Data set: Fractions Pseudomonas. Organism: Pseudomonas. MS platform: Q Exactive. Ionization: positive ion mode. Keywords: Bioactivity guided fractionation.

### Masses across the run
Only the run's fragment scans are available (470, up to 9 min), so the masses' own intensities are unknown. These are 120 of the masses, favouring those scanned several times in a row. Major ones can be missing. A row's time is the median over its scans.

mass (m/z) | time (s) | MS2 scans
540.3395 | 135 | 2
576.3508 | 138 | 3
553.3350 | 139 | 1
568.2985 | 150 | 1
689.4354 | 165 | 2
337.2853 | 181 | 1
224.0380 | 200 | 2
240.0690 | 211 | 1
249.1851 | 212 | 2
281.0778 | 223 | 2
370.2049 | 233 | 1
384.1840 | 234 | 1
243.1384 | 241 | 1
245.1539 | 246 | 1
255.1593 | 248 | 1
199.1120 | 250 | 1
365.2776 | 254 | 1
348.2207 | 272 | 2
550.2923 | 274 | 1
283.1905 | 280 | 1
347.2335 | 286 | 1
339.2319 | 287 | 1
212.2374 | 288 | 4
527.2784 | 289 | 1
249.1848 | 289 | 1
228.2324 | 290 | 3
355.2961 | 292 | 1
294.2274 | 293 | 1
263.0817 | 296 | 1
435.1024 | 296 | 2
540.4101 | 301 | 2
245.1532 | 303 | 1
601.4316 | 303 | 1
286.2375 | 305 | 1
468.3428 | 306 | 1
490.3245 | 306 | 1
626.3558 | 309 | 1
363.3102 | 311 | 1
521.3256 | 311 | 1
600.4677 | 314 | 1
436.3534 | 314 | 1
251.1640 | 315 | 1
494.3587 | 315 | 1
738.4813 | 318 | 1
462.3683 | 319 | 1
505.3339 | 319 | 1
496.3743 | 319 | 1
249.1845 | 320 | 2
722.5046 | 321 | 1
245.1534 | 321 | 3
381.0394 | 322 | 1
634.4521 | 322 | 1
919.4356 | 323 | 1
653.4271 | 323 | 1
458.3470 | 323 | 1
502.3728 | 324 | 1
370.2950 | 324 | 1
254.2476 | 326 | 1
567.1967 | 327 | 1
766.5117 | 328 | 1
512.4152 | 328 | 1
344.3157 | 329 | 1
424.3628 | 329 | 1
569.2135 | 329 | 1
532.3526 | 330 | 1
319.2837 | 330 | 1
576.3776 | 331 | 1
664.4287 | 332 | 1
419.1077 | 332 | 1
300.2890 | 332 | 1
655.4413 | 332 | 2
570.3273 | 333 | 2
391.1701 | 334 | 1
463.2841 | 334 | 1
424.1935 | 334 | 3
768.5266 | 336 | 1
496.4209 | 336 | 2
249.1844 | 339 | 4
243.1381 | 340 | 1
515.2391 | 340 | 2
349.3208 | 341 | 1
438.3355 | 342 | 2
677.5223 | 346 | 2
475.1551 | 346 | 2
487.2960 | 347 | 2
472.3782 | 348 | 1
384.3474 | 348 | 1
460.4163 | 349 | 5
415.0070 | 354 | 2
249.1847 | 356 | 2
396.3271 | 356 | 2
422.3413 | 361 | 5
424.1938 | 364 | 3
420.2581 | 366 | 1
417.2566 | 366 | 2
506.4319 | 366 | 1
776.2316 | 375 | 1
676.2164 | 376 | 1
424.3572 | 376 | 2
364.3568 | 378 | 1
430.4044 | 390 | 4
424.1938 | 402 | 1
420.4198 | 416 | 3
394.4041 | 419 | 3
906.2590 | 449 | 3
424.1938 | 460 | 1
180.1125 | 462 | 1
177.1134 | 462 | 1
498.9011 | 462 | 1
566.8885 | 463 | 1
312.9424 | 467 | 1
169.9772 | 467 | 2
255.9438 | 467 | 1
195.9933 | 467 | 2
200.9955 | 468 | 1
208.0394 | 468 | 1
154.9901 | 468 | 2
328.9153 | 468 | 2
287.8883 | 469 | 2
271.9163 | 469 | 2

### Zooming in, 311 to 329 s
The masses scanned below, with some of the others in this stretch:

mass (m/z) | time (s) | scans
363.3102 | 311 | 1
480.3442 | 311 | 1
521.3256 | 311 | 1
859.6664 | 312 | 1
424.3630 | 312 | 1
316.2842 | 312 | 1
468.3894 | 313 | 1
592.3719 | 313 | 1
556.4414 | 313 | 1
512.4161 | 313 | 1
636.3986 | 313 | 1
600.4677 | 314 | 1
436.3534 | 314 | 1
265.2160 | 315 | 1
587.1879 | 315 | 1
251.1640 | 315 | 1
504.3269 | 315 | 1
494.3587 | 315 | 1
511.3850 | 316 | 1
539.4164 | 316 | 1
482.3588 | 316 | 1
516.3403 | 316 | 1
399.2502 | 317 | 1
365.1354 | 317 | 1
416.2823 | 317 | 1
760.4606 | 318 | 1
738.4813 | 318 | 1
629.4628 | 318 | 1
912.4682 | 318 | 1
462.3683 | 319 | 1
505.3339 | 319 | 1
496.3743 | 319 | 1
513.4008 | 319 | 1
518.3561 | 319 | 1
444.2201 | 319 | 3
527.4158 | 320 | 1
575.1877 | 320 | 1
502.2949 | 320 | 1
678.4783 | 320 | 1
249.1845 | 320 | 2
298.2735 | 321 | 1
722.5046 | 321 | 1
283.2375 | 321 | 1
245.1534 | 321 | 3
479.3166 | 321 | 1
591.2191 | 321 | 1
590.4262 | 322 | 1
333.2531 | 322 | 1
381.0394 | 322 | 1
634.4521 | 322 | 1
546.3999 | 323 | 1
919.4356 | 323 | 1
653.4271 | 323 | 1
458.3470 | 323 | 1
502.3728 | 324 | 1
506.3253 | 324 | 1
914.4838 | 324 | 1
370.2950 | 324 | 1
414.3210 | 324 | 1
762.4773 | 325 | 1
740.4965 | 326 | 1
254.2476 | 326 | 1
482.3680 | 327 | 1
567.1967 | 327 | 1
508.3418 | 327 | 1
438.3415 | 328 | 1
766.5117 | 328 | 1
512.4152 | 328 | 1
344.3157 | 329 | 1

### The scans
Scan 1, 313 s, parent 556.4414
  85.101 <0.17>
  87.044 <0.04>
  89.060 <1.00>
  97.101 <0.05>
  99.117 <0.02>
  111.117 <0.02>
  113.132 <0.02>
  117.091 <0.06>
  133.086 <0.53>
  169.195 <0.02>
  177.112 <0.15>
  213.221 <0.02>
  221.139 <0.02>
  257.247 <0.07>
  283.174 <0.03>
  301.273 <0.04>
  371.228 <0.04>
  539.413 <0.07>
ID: [M+NH4]+ of C28H58O9; a weak lead is Octaethylene glycol monododecyl ether, CCCCCCCCCCCCOCCOCCOCCOCCOCCOCCOCCOCCO or something close to it. Estimated probability 0.58. Class: Organooxygen compounds.

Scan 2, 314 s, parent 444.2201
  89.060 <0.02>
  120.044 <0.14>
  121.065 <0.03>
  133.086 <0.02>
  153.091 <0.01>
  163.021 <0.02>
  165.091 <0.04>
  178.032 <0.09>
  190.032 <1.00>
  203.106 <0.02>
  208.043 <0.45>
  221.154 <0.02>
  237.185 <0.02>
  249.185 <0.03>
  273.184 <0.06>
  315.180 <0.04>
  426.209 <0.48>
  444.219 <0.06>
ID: C25H34NO4S+; most likely C25H33NO4S as [M+H]+. No structure assigned. Estimated probability 0.97.

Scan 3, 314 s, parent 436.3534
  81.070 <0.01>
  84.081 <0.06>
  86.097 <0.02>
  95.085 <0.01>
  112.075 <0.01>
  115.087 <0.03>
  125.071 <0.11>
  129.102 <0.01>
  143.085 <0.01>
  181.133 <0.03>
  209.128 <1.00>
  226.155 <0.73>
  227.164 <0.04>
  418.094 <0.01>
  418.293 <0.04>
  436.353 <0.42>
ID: Peaks explained: 226.155 C11H20N3O2+, 209.128 C11H17N2O2+, 125.071 C6H9N2O+, 84.081 C5H10N+. Tentative composition C25H46N3O3+. Estimated probability 0.82.

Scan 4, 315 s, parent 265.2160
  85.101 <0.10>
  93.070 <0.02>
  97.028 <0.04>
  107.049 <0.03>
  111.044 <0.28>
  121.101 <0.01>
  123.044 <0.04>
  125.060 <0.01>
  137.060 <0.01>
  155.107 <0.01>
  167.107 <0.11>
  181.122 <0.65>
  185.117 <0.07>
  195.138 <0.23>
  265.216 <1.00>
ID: Composition C17H29O2+; not identified further. Estimated probability 1.00. Class: Phenols.

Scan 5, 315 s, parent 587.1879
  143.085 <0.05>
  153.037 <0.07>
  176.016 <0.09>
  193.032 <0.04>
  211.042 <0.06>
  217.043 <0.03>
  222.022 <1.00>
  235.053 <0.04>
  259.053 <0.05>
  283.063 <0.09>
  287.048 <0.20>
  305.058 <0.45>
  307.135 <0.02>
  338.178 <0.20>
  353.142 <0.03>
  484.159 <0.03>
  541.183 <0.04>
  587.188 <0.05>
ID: C29H35N2O7S2+; most likely C29H34N2O7S2 as [M+H]+. No structure assigned. Estimated probability 0.93.

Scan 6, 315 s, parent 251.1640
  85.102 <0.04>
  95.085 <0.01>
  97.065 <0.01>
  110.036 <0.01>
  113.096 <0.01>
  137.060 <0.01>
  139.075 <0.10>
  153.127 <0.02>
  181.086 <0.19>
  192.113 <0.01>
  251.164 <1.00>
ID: Composition C15H23O3+; not identified further. Estimated probability 1.00. Class: Organooxygen compounds. May be an in-source fragment.

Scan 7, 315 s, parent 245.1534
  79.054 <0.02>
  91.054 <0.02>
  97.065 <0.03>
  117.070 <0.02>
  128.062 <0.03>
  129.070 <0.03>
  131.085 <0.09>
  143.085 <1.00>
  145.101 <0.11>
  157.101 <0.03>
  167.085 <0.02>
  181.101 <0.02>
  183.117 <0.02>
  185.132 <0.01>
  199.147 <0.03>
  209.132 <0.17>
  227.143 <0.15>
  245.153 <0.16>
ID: Composition C16H21O2+; not identified further. Estimated probability 1.00.

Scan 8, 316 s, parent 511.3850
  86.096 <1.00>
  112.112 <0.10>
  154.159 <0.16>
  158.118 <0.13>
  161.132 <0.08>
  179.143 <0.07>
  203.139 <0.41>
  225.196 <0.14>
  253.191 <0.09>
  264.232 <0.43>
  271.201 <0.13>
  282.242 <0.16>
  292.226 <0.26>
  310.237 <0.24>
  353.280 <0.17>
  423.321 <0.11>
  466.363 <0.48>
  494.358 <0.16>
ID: Fragments: 466.363 C26H48N3O4+, 264.232 C17H30NO+, 86.096 C5H12N+. C27H51N4O5+; most likely C27H47N3O5 as [M+NH4]+. No structure assigned. Estimated probability 0.97.

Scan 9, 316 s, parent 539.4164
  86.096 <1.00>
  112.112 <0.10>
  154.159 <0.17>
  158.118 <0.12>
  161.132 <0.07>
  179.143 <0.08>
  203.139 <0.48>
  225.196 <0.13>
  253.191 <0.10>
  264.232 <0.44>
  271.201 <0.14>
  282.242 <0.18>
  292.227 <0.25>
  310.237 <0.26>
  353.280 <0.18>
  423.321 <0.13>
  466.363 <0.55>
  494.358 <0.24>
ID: Appears at about the same time as scan 1, and together they fit one molecule, C28H58O9, as [M+NH4]+ there and [M+H]+ here. Going by this scan only: Neutral losses: C2H7N to 494.358. Tentative composition C29H55N4O5+. Estimated probability 0.74.

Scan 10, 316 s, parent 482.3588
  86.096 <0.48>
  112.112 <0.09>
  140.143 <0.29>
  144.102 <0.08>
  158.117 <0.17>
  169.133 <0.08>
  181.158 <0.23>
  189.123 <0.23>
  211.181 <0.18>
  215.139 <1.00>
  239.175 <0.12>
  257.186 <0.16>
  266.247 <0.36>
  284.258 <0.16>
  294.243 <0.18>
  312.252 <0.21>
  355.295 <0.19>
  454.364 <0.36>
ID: Neutral losses: CO to 454.364. C26H48N3O5+; most likely C26H47N3O5 as [M+H]+. No structure assigned. Estimated probability 0.89. Class: Peptidomimetics.

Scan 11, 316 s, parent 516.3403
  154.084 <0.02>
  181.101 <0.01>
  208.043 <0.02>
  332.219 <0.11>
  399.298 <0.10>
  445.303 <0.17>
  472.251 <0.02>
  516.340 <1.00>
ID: Appears at about the same time as scan 8, and together they fit one molecule, C27H47N3O5, as [M+NH4]+ there and [M+Na]+ here. The ion is then C27H47N3NaO5+.

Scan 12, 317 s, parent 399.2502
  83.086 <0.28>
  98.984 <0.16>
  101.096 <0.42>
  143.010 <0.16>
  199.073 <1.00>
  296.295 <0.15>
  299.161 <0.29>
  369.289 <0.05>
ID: C18H39O7P, [M+H]+: Tri(butoxyethyl)phosphate or an isomer (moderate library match). CCCCOCCOP(=O)(OCCOCCCC)OCCOCCCC. Belongs to Organic phosphoric acids and derivatives.

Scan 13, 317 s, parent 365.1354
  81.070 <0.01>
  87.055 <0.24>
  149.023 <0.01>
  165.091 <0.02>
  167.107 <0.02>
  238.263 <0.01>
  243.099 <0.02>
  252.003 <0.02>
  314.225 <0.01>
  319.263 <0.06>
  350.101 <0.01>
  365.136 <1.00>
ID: Small ions: 87.055 C3H7N2O+. Candidate ion formulas, none certain: C18H17N6O3+, score 0.11.

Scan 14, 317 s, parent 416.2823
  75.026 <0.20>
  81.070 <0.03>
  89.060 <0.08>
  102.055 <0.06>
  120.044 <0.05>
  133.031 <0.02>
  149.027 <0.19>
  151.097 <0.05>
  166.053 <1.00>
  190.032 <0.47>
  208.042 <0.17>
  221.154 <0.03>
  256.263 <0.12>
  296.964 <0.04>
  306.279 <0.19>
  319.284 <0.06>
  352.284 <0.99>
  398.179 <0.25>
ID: C22H42NO4S+; most likely C22H41NO4S as [M+H]+. No structure assigned. Estimated probability 0.96. Class: Carboxylic acids and derivatives.

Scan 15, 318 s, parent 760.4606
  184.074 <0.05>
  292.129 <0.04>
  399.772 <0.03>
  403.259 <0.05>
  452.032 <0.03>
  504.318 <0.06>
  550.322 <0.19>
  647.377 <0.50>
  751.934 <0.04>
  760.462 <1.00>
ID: Tentative composition C37H71KNO12+. This ion alone may not settle the call. Estimated probability 0.84.

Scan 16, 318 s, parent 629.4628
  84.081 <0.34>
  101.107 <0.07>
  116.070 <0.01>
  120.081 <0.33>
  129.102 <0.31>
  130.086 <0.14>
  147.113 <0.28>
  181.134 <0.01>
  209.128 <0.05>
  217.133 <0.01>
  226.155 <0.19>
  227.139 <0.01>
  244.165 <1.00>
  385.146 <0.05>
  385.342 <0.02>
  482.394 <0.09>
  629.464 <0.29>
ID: Peaks explained: 244.165 C11H22N3O3+, 84.081 C5H10N+. Tentative composition C36H61N4O5+. Estimated probability 0.61.

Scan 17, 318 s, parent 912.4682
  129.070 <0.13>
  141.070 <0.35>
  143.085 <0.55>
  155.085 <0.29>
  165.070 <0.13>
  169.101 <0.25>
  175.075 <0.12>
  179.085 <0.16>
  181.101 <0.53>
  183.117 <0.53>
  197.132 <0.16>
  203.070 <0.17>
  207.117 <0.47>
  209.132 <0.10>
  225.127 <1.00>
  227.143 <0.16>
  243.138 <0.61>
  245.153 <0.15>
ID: Peaks explained: 243.138 C16H19O2+, 225.127 C16H17O+, 207.117 C16H15+, 183.117 C14H15+, 181.101 C14H13+, 143.085 C11H11+. Tentative composition C56H66NO10+. Estimated probability 0.58.

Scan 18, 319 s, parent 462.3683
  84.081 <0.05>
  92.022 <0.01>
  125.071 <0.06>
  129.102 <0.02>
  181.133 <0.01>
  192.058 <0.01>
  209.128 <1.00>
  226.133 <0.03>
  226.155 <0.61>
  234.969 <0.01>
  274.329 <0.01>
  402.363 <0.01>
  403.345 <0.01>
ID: Assigned ions: 226.155 C11H20N3O2+, 209.128 C11H17N2O2+, 125.071 C6H9N2O+, 84.081 C5H10N+. Tentative composition C27H48N3O3+. Estimated probability 0.84.

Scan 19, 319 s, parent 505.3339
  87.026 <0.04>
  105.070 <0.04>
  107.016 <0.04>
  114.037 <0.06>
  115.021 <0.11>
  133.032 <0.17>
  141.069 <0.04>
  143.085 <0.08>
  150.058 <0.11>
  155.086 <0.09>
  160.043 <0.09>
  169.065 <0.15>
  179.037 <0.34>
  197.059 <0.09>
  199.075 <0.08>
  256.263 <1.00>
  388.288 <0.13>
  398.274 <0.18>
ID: C25H49N2O6S+; most likely C25H48N2O6S as [M+H]+. No structure assigned. Estimated probability 0.77.
Structure candidates for C25H48N2O6S [M+H]+, most likely first: CCCCCCCCCCCCCCCC(=O)NC(CSCC(O)CO)C(=O)NC(C)C(=O)O (in silico): 15% | none of these: 85%

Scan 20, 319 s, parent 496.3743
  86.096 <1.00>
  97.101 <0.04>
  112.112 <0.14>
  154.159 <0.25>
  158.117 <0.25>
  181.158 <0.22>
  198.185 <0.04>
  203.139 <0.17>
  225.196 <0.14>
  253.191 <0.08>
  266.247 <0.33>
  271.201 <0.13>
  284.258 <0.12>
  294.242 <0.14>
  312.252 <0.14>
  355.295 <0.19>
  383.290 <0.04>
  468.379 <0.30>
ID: C27H50N3O5+; most likely C27H49N3O5 as [M+H]+. No structure assigned. Estimated probability 1.00. Class: Peptidomimetics.
Structure candidates for C27H49N3O5 [M+H]+, most likely first: CCCCCCCCCC1CC(=O)NC(CC(C)C)C(=O)NC(CC(C)C)C(=O)NC(C)C(=O)O1 (in silico): 14% | CCCCCCCCCC1CC(=O)NC(CC(C)C)C(=O)NC(C)C(=O)NC(CC(C)C)C(=O)O1 (in silico): 3% | none of these: 83%

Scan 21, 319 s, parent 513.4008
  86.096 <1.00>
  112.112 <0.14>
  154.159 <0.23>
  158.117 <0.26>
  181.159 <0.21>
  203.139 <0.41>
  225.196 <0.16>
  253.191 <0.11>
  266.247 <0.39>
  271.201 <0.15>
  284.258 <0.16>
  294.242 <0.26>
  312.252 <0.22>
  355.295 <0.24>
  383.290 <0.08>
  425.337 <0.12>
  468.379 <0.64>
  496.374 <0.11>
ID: Elutes with scan 20, and together they fit one molecule, C27H49N3O5, as [M+H]+ there and [M+NH4]+ here. The ion is then C27H53N4O5+.

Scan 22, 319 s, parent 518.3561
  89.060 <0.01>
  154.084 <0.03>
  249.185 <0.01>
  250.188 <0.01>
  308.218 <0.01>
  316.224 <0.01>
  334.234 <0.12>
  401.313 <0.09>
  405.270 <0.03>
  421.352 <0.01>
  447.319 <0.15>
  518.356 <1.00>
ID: Appears at about the same time as scan 20, and together they fit one molecule, C27H49N3O5, as [M+H]+ there and [M+Na]+ here. The ion is then C27H49N3NaO5+.

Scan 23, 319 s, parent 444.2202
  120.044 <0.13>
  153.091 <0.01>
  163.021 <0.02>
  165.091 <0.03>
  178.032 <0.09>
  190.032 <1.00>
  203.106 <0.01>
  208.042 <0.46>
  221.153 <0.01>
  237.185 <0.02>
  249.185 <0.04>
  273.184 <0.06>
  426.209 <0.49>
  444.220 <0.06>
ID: C25H34NO4S+; most likely C25H33NO4S as [M+H]+. No structure assigned. Estimated probability 0.97.

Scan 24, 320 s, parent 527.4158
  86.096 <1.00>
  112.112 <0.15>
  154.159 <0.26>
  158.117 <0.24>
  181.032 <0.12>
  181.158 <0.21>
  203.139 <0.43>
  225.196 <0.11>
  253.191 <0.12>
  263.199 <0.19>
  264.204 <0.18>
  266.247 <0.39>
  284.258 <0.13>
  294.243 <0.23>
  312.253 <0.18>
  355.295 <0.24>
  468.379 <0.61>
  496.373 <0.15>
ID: Neutral losses: CH5N to 496.373. Small ions: 158.117 C8H16NO2+, 154.159 C10H20N+, 112.112 C7H14N+, 86.096 C5H12N+. Candidate ion formulas, none certain: C28H55N4O5+, score 0.16.

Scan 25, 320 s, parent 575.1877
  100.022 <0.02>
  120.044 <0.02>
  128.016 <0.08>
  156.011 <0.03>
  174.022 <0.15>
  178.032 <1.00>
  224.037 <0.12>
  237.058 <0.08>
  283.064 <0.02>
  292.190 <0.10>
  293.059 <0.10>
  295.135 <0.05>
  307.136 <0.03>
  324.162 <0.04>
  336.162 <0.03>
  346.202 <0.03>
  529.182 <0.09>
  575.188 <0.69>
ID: Candidate ion formulas, none certain: C28H35N2O7S2+, score 0.23.

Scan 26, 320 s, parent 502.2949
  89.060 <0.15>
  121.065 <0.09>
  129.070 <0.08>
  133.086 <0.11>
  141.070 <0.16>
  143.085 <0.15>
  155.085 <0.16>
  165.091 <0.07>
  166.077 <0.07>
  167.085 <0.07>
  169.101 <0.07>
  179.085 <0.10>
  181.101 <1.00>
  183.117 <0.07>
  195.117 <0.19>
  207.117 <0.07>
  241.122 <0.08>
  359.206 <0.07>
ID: Small ions: 155.085 C12H11+, 143.085 C11H11+, 141.070 C11H9+, 129.070 C10H9+, 89.060 C4H9O2+.

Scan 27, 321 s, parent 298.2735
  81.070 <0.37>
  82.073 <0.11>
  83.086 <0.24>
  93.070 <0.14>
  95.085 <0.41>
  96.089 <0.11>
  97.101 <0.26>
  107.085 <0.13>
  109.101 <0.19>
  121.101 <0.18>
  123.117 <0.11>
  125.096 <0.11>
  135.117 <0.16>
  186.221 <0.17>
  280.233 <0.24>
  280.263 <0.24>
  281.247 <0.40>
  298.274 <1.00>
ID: Neutral losses: NH3 to 281.247, H2O to 280.263. Peaks explained: 281.247 C18H33O2+, 95.085 C7H11+, 81.070 C6H9+. A weak lead: NAE 16:1, C18H35NO2, [M+H]+. Estimated probability 0.93.

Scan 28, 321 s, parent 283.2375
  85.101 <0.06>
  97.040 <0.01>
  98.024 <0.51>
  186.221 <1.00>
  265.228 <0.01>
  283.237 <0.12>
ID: Assigned ions: 186.221 C12H28N+, 98.024 C4H4NO2+, 85.101 C6H13+. Tentative composition C16H31N2O2+. Estimated probability 0.81.

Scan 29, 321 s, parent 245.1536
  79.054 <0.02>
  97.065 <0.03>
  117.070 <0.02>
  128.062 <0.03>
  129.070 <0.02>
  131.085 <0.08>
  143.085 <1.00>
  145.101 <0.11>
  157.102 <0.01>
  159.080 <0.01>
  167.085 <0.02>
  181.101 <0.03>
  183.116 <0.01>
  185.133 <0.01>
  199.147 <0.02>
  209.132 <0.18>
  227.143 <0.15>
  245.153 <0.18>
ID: Assigned ions: 227.143 C16H19O+, 209.132 C16H17+, 145.101 C11H13+, 143.085 C11H11+, 131.085 C10H11+. Composition C16H21O2+; not identified further. Estimated probability 1.00.

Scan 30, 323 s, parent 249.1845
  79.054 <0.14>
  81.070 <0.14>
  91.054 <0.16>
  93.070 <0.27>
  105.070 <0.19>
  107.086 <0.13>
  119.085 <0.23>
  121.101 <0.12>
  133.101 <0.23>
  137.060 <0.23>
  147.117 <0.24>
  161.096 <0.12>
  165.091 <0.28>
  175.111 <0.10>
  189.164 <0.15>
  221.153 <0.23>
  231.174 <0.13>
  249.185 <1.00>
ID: Composition C16H25O2+; not identified further. Estimated probability 1.00.

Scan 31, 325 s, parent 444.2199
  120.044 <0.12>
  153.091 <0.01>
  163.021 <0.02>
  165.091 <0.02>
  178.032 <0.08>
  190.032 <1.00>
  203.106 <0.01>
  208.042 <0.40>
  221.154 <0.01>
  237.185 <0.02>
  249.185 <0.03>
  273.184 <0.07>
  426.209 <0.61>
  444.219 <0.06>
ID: C25H34NO4S+; most likely C25H33NO4S as [M+H]+. No structure assigned. Estimated probability 0.97.

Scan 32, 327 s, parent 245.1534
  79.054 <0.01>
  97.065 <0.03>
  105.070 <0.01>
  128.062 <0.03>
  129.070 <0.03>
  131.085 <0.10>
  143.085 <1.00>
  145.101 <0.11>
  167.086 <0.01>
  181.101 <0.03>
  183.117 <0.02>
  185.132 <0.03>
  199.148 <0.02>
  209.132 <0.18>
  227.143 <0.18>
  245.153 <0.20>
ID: Fragment formulas: 227.143 C16H19O+, 209.132 C16H17+, 145.101 C11H13+, 143.085 C11H11+. Composition C16H21O2+; not identified further. Estimated probability 1.00.

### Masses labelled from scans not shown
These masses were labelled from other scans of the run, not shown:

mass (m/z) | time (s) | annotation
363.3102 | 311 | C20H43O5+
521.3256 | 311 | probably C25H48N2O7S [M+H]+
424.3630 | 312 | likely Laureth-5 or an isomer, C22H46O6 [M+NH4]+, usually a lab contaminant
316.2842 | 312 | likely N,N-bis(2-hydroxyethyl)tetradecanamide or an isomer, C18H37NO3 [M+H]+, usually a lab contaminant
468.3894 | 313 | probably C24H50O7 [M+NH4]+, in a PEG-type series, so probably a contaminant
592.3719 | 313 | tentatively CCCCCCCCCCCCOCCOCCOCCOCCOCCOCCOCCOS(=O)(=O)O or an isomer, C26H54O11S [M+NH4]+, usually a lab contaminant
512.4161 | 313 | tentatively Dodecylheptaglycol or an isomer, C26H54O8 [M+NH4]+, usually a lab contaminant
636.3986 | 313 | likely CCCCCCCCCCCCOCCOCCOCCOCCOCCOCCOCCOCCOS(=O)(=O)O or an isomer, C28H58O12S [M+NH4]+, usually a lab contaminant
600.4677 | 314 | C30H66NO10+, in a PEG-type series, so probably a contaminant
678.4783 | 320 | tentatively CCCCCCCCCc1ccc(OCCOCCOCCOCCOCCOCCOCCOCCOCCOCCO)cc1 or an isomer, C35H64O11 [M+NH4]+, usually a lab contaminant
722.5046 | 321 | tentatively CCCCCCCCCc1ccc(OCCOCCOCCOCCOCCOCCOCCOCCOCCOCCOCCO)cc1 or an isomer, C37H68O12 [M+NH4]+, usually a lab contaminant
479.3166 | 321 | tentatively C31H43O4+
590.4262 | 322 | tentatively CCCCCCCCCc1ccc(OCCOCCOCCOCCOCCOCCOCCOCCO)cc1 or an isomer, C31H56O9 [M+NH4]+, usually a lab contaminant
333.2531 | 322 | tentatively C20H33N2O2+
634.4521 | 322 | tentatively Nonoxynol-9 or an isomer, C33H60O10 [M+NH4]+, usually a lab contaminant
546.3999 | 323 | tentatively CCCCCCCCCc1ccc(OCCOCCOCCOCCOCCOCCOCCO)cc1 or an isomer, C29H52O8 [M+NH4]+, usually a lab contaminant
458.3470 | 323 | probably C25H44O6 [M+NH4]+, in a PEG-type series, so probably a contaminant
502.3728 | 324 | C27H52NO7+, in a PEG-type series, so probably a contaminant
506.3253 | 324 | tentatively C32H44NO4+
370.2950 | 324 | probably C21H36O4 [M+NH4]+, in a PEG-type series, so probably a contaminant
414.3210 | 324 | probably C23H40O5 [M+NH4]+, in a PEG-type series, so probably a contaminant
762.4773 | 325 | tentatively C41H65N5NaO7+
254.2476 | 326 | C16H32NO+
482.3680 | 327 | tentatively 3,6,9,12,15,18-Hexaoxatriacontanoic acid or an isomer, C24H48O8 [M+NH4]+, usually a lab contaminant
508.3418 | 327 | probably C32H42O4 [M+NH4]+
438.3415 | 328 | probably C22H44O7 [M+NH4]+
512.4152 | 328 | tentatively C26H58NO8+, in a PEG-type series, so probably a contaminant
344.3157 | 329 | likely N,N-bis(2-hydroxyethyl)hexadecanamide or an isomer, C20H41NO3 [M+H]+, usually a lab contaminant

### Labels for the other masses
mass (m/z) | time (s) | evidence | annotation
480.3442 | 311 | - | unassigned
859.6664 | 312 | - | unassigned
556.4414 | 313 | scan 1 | tentatively Octaethylene glycol monododecyl ether or an isomer, C28H58O9 [M+NH4]+, usually a lab contaminant
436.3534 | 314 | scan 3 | tentatively C25H46N3O3+
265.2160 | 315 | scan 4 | C17H29O2+
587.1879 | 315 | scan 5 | probably C29H34N2O7S2 [M+H]+
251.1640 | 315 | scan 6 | C15H23O3+
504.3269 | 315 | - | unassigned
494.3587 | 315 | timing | probably [M+H]+ of the molecule that gives 511.3850 (C27H47N3O5)
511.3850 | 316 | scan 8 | probably C27H47N3O5 [M+NH4]+
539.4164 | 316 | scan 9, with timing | tentatively C29H55N4O5+, though it may just be [M+H]+ of the molecule that gives 556.4414 (tentatively Octaethylene glycol monododecyl ether or an isomer), usually a lab contaminant
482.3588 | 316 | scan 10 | probably C26H47N3O5 [M+H]+
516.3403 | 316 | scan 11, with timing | probably [M+Na]+ of the molecule that gives 511.3850 (C27H47N3O5)
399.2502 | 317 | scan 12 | tentatively Tri(butoxyethyl)phosphate or an isomer, C18H39O7P [M+H]+, usually a lab contaminant
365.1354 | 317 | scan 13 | unassigned
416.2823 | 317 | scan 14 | probably C22H41NO4S [M+H]+
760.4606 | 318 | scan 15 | tentatively C37H71KNO12+
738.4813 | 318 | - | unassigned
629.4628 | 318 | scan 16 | tentatively C36H61N4O5+
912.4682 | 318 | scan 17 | tentatively C56H66NO10+
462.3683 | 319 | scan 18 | tentatively C27H48N3O3+
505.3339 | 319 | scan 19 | probably C25H48N2O6S [M+H]+
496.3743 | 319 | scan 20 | probably C27H49N3O5 [M+H]+
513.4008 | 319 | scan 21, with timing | probably [M+NH4]+ of the molecule that gives 496.3743 (C27H49N3O5)
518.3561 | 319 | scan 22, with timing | probably [M+Na]+ of the molecule that gives 496.3743 (C27H49N3O5)
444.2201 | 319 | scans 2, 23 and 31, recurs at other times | probably C25H33NO4S [M+H]+ (perhaps background, or a peak's tail)
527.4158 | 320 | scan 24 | unassigned
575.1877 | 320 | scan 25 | unassigned
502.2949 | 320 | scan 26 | unassigned
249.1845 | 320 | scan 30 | C16H25O2+
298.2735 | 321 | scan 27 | tentatively NAE 16:1, C18H35NO2 [M+H]+
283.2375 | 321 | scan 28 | tentatively C16H31N2O2+
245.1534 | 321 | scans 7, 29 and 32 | C16H21O2+
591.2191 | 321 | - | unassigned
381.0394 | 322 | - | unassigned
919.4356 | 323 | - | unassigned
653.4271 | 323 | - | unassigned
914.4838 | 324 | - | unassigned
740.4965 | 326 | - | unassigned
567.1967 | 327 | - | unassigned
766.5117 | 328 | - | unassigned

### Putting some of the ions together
- At 316 s, 3 masses probably come from one molecule, C27H47N3O5: 511.3850 [M+NH4]+, 494.3587 [M+H]+ and 516.3403 [M+Na]+.
- At 319 s, 3 masses probably come from one molecule, C27H49N3O5: 496.3743 [M+H]+, 518.3561 [M+Na]+ and 513.4008 [M+NH4]+.